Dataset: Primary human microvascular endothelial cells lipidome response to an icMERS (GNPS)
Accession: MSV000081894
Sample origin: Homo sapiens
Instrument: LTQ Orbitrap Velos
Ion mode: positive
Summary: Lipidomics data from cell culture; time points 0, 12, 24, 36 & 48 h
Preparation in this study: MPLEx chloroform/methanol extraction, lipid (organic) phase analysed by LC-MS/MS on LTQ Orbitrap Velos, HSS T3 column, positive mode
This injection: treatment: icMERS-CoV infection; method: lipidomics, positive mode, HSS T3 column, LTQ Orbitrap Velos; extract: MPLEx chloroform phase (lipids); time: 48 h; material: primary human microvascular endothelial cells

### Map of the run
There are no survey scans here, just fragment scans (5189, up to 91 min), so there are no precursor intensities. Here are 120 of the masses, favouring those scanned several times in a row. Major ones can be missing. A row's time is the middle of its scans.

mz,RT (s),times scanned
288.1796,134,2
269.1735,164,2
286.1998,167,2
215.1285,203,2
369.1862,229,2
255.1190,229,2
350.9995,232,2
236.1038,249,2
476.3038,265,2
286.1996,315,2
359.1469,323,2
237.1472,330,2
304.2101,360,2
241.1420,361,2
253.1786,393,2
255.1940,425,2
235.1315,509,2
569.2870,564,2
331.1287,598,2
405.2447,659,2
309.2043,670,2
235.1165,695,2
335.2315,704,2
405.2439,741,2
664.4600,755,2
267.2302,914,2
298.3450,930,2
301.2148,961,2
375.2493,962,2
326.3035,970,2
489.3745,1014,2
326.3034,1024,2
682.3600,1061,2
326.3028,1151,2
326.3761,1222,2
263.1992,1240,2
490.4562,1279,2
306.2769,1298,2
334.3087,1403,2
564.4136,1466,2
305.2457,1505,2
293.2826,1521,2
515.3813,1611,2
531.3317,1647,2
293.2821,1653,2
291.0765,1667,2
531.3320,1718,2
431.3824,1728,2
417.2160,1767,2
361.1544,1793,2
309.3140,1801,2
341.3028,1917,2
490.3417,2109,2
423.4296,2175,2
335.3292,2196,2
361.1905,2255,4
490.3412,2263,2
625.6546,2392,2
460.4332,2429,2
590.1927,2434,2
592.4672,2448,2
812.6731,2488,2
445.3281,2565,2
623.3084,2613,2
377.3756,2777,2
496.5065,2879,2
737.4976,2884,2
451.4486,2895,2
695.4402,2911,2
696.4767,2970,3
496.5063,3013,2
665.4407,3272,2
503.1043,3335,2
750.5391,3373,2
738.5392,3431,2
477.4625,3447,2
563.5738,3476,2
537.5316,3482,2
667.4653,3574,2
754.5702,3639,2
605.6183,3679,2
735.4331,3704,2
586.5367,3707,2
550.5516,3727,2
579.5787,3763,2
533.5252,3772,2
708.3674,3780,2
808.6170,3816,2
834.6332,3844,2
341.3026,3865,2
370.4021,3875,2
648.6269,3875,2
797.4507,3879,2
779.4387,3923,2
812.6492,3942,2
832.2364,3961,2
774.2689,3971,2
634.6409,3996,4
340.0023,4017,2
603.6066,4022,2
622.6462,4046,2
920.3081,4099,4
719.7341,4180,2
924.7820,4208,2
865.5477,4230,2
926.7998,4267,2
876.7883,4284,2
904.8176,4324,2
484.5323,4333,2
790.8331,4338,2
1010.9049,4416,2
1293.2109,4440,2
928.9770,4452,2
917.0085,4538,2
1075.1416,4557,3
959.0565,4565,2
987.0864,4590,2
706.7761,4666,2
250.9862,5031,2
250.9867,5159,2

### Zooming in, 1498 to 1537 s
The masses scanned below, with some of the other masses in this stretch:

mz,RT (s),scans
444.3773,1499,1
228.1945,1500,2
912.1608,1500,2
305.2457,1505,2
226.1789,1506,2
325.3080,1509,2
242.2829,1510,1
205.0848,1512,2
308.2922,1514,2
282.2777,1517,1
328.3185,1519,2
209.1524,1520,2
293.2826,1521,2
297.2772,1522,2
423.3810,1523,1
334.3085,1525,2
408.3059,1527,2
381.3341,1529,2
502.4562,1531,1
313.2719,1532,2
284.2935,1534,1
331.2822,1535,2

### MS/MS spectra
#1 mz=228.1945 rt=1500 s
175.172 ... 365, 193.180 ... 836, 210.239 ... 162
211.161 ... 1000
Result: Ion formula probably C13H26NO2+. A better scan would help confirm this. Much of the strong signal is not assigned to this ion.

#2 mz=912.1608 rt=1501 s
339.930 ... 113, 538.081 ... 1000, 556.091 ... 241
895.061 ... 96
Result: [M+H]+ of C27H44N7O20P3S; a weak lead is 3-Hydroxy-3-methylglutaryl-CoA, CC(O)(CC(=O)O)CC(=O)SCCNC(=O)CCNC(=O)C(O)C(C)(C)COP(=O)(O)OP(=O)(O)OCC1OC(n2cnc3c(N)ncnc32)C(O)C1OP(=O)(O)O or something close to it. A better scan would help confirm this. Confidence 0.56.
Ranked candidates for C27H44N7O20P3S [M+H]+: 3-Hydroxy-3-methylglutaryl-CoA, CC(O)(CC(=O)O)CC(=O)SCCNC(=O)CCNC(=O)C(O)C(C)(C)COP(=O)(O)OP(=O)(O)OCC1OC(n2cnc3c(N)ncnc32)C(O)C1OP(=O)(O)O 0.24 | 3-Hydroxyadipyl-CoA, CC(C)(COP(=O)(O)OP(=O)(O)OCC1OC(n2cnc3c(N)ncnc32)C(O)C1OP(=O)(O)O)C(O)C(=O)NCCC(=O)NCCSC(=O)CC(O)CCC(=O)O 0.05 | something else 0.71

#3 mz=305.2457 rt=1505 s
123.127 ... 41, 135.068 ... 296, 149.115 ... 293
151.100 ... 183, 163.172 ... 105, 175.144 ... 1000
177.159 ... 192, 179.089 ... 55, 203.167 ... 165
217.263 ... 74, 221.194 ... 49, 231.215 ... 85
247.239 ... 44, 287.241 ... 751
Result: Ion formula probably C20H33O2+. Much of the strong signal is not assigned to this ion.

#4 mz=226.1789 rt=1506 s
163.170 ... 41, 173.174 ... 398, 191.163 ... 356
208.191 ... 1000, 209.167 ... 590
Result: Ion formula probably C13H24NO2+. A better scan would help confirm this. Much of the strong signal is not assigned to this ion.

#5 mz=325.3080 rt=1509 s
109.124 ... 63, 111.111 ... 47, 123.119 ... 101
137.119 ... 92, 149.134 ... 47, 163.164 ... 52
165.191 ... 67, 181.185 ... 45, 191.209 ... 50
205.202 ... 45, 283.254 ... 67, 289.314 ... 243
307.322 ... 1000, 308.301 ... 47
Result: Ion formula C21H41O2+; adduct and structure open. A better scan would help confirm this. Much of the strong signal is not assigned to this ion.

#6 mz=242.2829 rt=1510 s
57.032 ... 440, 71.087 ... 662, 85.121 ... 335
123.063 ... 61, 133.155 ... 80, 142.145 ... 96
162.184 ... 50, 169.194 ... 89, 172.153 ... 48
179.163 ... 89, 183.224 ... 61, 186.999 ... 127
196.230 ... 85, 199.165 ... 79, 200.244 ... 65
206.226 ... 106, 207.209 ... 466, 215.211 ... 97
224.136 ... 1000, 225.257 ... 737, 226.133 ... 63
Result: Ion formula C16H36N+; adduct and structure open.

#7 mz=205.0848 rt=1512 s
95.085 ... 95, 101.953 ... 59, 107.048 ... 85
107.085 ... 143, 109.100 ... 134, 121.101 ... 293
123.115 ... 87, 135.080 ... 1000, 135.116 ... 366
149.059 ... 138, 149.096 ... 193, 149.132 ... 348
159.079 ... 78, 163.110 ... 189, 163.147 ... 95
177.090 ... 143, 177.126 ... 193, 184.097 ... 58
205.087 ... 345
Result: Ion formula probably C12H13O3+. Confidence 0.71.
Fragment ions: 205.087 C12H13O3+ precursor | 177.090 C11H13O2+ | 159.079 C11H11O+ | 149.096 C10H13O+ | 149.059 C9H9O2+ | 135.080 C9H11O+ | 121.101 C9H13+ | 107.085 C8H11+ | 107.048 C7H7O+

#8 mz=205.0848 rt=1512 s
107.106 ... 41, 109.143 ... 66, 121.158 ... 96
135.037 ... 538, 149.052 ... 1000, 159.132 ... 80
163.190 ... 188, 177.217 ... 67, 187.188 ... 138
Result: Ion formula probably C12H13O3+. A better scan would help confirm this. Much of the strong signal is not assigned to this ion.

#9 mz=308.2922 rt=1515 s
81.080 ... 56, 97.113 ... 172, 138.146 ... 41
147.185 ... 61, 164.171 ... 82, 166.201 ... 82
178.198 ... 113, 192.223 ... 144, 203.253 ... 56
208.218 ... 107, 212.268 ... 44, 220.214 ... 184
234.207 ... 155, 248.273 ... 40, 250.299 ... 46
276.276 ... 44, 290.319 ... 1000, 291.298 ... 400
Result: Ion formula C20H38NO+; adduct and structure open. A better scan would help confirm this. Much of the strong signal is not assigned to this ion.

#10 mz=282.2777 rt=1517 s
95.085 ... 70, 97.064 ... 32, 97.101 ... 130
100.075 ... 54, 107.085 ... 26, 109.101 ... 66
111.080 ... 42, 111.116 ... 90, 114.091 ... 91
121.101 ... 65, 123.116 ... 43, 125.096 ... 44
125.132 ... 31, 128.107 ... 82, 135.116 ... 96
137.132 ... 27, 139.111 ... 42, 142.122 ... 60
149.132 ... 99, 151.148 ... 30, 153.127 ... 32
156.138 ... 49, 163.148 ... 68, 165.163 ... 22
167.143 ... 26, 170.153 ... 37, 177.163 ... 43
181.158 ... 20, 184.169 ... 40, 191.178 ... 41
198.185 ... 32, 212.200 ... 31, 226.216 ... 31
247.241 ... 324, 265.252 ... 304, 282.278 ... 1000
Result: Tentatively the lipid FA 18:1 amide (C18H35NO, [M+H]+). Confidence 0.53.
Fragment ions: 282.278 C18H36NO+ precursor | 265.252 C18H33O+ | 247.241 C18H31+ | 226.216 C14H28NO+ | 212.200 C13H26NO+ | 198.185 C12H24NO+ | 184.169 C11H22NO+ | 181.158 C12H21O+ | 170.153 C10H20NO+ | 167.143 C11H19O+ | 165.163 C12H21+ | 156.138 C9H18NO+ | 153.127 C10H17O+ | 151.148 C11H19+ | 149.132 C11H17+ | 142.122 C8H16NO+ | 139.111 C9H15O+ | 137.132 C10H17+ | 135.116 C10H15+ | 128.107 C7H14NO+ | 125.132 C9H17+ | 125.096 C8H13O+ | 123.116 C9H15+ | 121.101 C9H13+ | 114.091 C6H12NO+ | 111.116 C8H15+ | 111.080 C7H11O+ | 109.101 C8H13+ | 107.085 C8H11+ | 100.075 C5H10NO+ | 97.101 C7H13+ | 97.064 C6H9O+ | 95.085 C7H11+

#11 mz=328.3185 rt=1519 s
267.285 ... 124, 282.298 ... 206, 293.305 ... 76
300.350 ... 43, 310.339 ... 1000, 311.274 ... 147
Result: Ion formula probably C20H42NO2+. Much of the strong signal is not assigned to this ion.

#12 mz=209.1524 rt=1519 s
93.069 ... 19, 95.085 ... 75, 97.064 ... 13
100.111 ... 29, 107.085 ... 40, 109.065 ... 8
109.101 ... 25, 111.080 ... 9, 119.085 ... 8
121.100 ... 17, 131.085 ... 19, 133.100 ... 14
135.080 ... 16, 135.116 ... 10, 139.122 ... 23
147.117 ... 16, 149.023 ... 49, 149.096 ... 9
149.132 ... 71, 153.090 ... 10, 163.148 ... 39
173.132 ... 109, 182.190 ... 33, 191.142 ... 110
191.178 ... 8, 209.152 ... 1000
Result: C13H21O2+; most likely C13H20O2 as [M+H]+. No structure assigned. Confidence 0.75.
Fragment ions: 209.152 C13H21O2+ precursor | 191.142 C13H19O+ | 173.132 C13H17+ | 163.148 C12H19+ | 153.090 C9H13O2+ | 149.132 C11H17+ | 149.096 C10H13O+ | 147.117 C11H15+ | 135.116 C10H15+ | 135.080 C9H11O+ | 133.100 C10H13+ | 131.085 C10H11+ | 121.100 C9H13+ | 119.085 C9H11+ | 111.080 C7H11O+ | 109.101 C8H13+ | 109.065 C7H9O+ | 107.085 C8H11+ | 97.064 C6H9O+ | 95.085 C7H11+ | 93.069 C7H9+

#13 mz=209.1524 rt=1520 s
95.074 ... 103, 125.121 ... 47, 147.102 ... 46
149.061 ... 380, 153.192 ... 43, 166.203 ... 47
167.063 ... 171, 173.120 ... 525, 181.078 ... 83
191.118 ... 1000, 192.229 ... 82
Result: Ion formula C13H21O2+; adduct and structure open. A better scan would help confirm this. Much of the strong signal is not assigned to this ion.

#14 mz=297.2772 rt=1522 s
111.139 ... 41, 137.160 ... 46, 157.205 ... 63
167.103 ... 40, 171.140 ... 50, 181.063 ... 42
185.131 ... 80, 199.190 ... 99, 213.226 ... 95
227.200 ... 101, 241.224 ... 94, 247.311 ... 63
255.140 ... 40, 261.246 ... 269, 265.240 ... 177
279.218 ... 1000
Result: Ion formula C19H37O2+; adduct and structure open. A better scan would help confirm this. Much of the strong signal is not assigned to this ion.

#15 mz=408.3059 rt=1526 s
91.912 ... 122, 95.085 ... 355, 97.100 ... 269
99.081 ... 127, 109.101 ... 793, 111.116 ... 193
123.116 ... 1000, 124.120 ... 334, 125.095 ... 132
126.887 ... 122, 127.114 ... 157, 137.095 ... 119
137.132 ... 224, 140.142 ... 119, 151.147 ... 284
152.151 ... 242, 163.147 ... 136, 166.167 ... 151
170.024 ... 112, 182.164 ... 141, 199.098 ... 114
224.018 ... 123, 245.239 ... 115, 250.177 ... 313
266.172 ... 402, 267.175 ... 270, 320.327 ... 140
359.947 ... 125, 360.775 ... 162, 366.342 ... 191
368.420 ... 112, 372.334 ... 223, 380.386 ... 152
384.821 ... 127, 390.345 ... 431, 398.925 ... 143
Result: Low-mass fragments fit 163.147 C12H19+, 151.147 C11H19+, 137.132 C10H17+, 137.095 C9H13O+, 125.095 C8H13O+, 123.116 C9H15+, 111.116 C8H15+, 109.101 C8H13+, 99.081 C6H11O+, 97.100 C7H13+, 95.085 C7H11+.

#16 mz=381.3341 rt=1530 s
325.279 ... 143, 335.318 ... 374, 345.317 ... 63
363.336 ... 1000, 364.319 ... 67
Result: Ion formula C24H45O3+; adduct and structure open. A better scan would help confirm this. Much of the strong signal is not assigned to this ion.

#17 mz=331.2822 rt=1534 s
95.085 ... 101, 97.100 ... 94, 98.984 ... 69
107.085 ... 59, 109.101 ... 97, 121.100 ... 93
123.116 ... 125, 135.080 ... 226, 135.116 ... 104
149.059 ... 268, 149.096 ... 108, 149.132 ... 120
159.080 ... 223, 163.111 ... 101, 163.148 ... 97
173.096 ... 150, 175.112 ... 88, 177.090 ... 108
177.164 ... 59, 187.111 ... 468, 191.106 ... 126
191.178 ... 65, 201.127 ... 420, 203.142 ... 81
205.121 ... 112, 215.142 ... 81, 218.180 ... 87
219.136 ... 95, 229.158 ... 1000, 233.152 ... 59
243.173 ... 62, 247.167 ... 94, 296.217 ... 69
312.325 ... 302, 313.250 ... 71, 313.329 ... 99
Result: C19H39O4+; most likely C19H38O4 as [M+H]+. No structure assigned.

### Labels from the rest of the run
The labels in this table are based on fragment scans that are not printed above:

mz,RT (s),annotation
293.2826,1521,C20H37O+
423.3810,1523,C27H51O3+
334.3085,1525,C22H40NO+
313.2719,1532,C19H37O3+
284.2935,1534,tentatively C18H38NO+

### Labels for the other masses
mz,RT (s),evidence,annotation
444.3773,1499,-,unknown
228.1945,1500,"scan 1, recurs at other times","tentatively C13H26NO2+ (the spectrum may be mixed) (perhaps background, or a peak's tail)"
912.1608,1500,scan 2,"tentatively 3-Hydroxy-3-methylglutaryl-CoA or an isomer, C27H44N7O20P3S [M+H]+"
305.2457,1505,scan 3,tentatively C20H33O2+ (the spectrum may be mixed)
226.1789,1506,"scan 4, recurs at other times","tentatively C13H24NO2+ (the spectrum may be mixed) (perhaps background, or a peak's tail)"
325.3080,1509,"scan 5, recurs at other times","probably C21H41O2+ (the spectrum may be mixed) (perhaps background, or a peak's tail)"
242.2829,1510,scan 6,probably C16H36N+
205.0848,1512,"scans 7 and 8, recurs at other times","tentatively C12H13O3+ (perhaps background, or a peak's tail)"
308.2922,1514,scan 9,probably C20H38NO+ (the spectrum may be mixed)
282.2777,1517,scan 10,"tentatively FA 18:1 amide, C18H35NO [M+H]+, usually a lab contaminant"
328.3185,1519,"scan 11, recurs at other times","tentatively C20H42NO2+ (the spectrum may be mixed) (perhaps background, or a peak's tail)"
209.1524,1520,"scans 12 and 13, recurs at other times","probably C13H20O2 [M+H]+ (perhaps background, or a peak's tail)"
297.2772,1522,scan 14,probably C19H37O2+ (the spectrum may be mixed)
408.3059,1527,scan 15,unknown
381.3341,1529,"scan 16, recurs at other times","probably C24H45O3+ (the spectrum may be mixed) (perhaps background, or a peak's tail)"
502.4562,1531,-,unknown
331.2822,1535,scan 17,probably C19H38O4 [M+H]+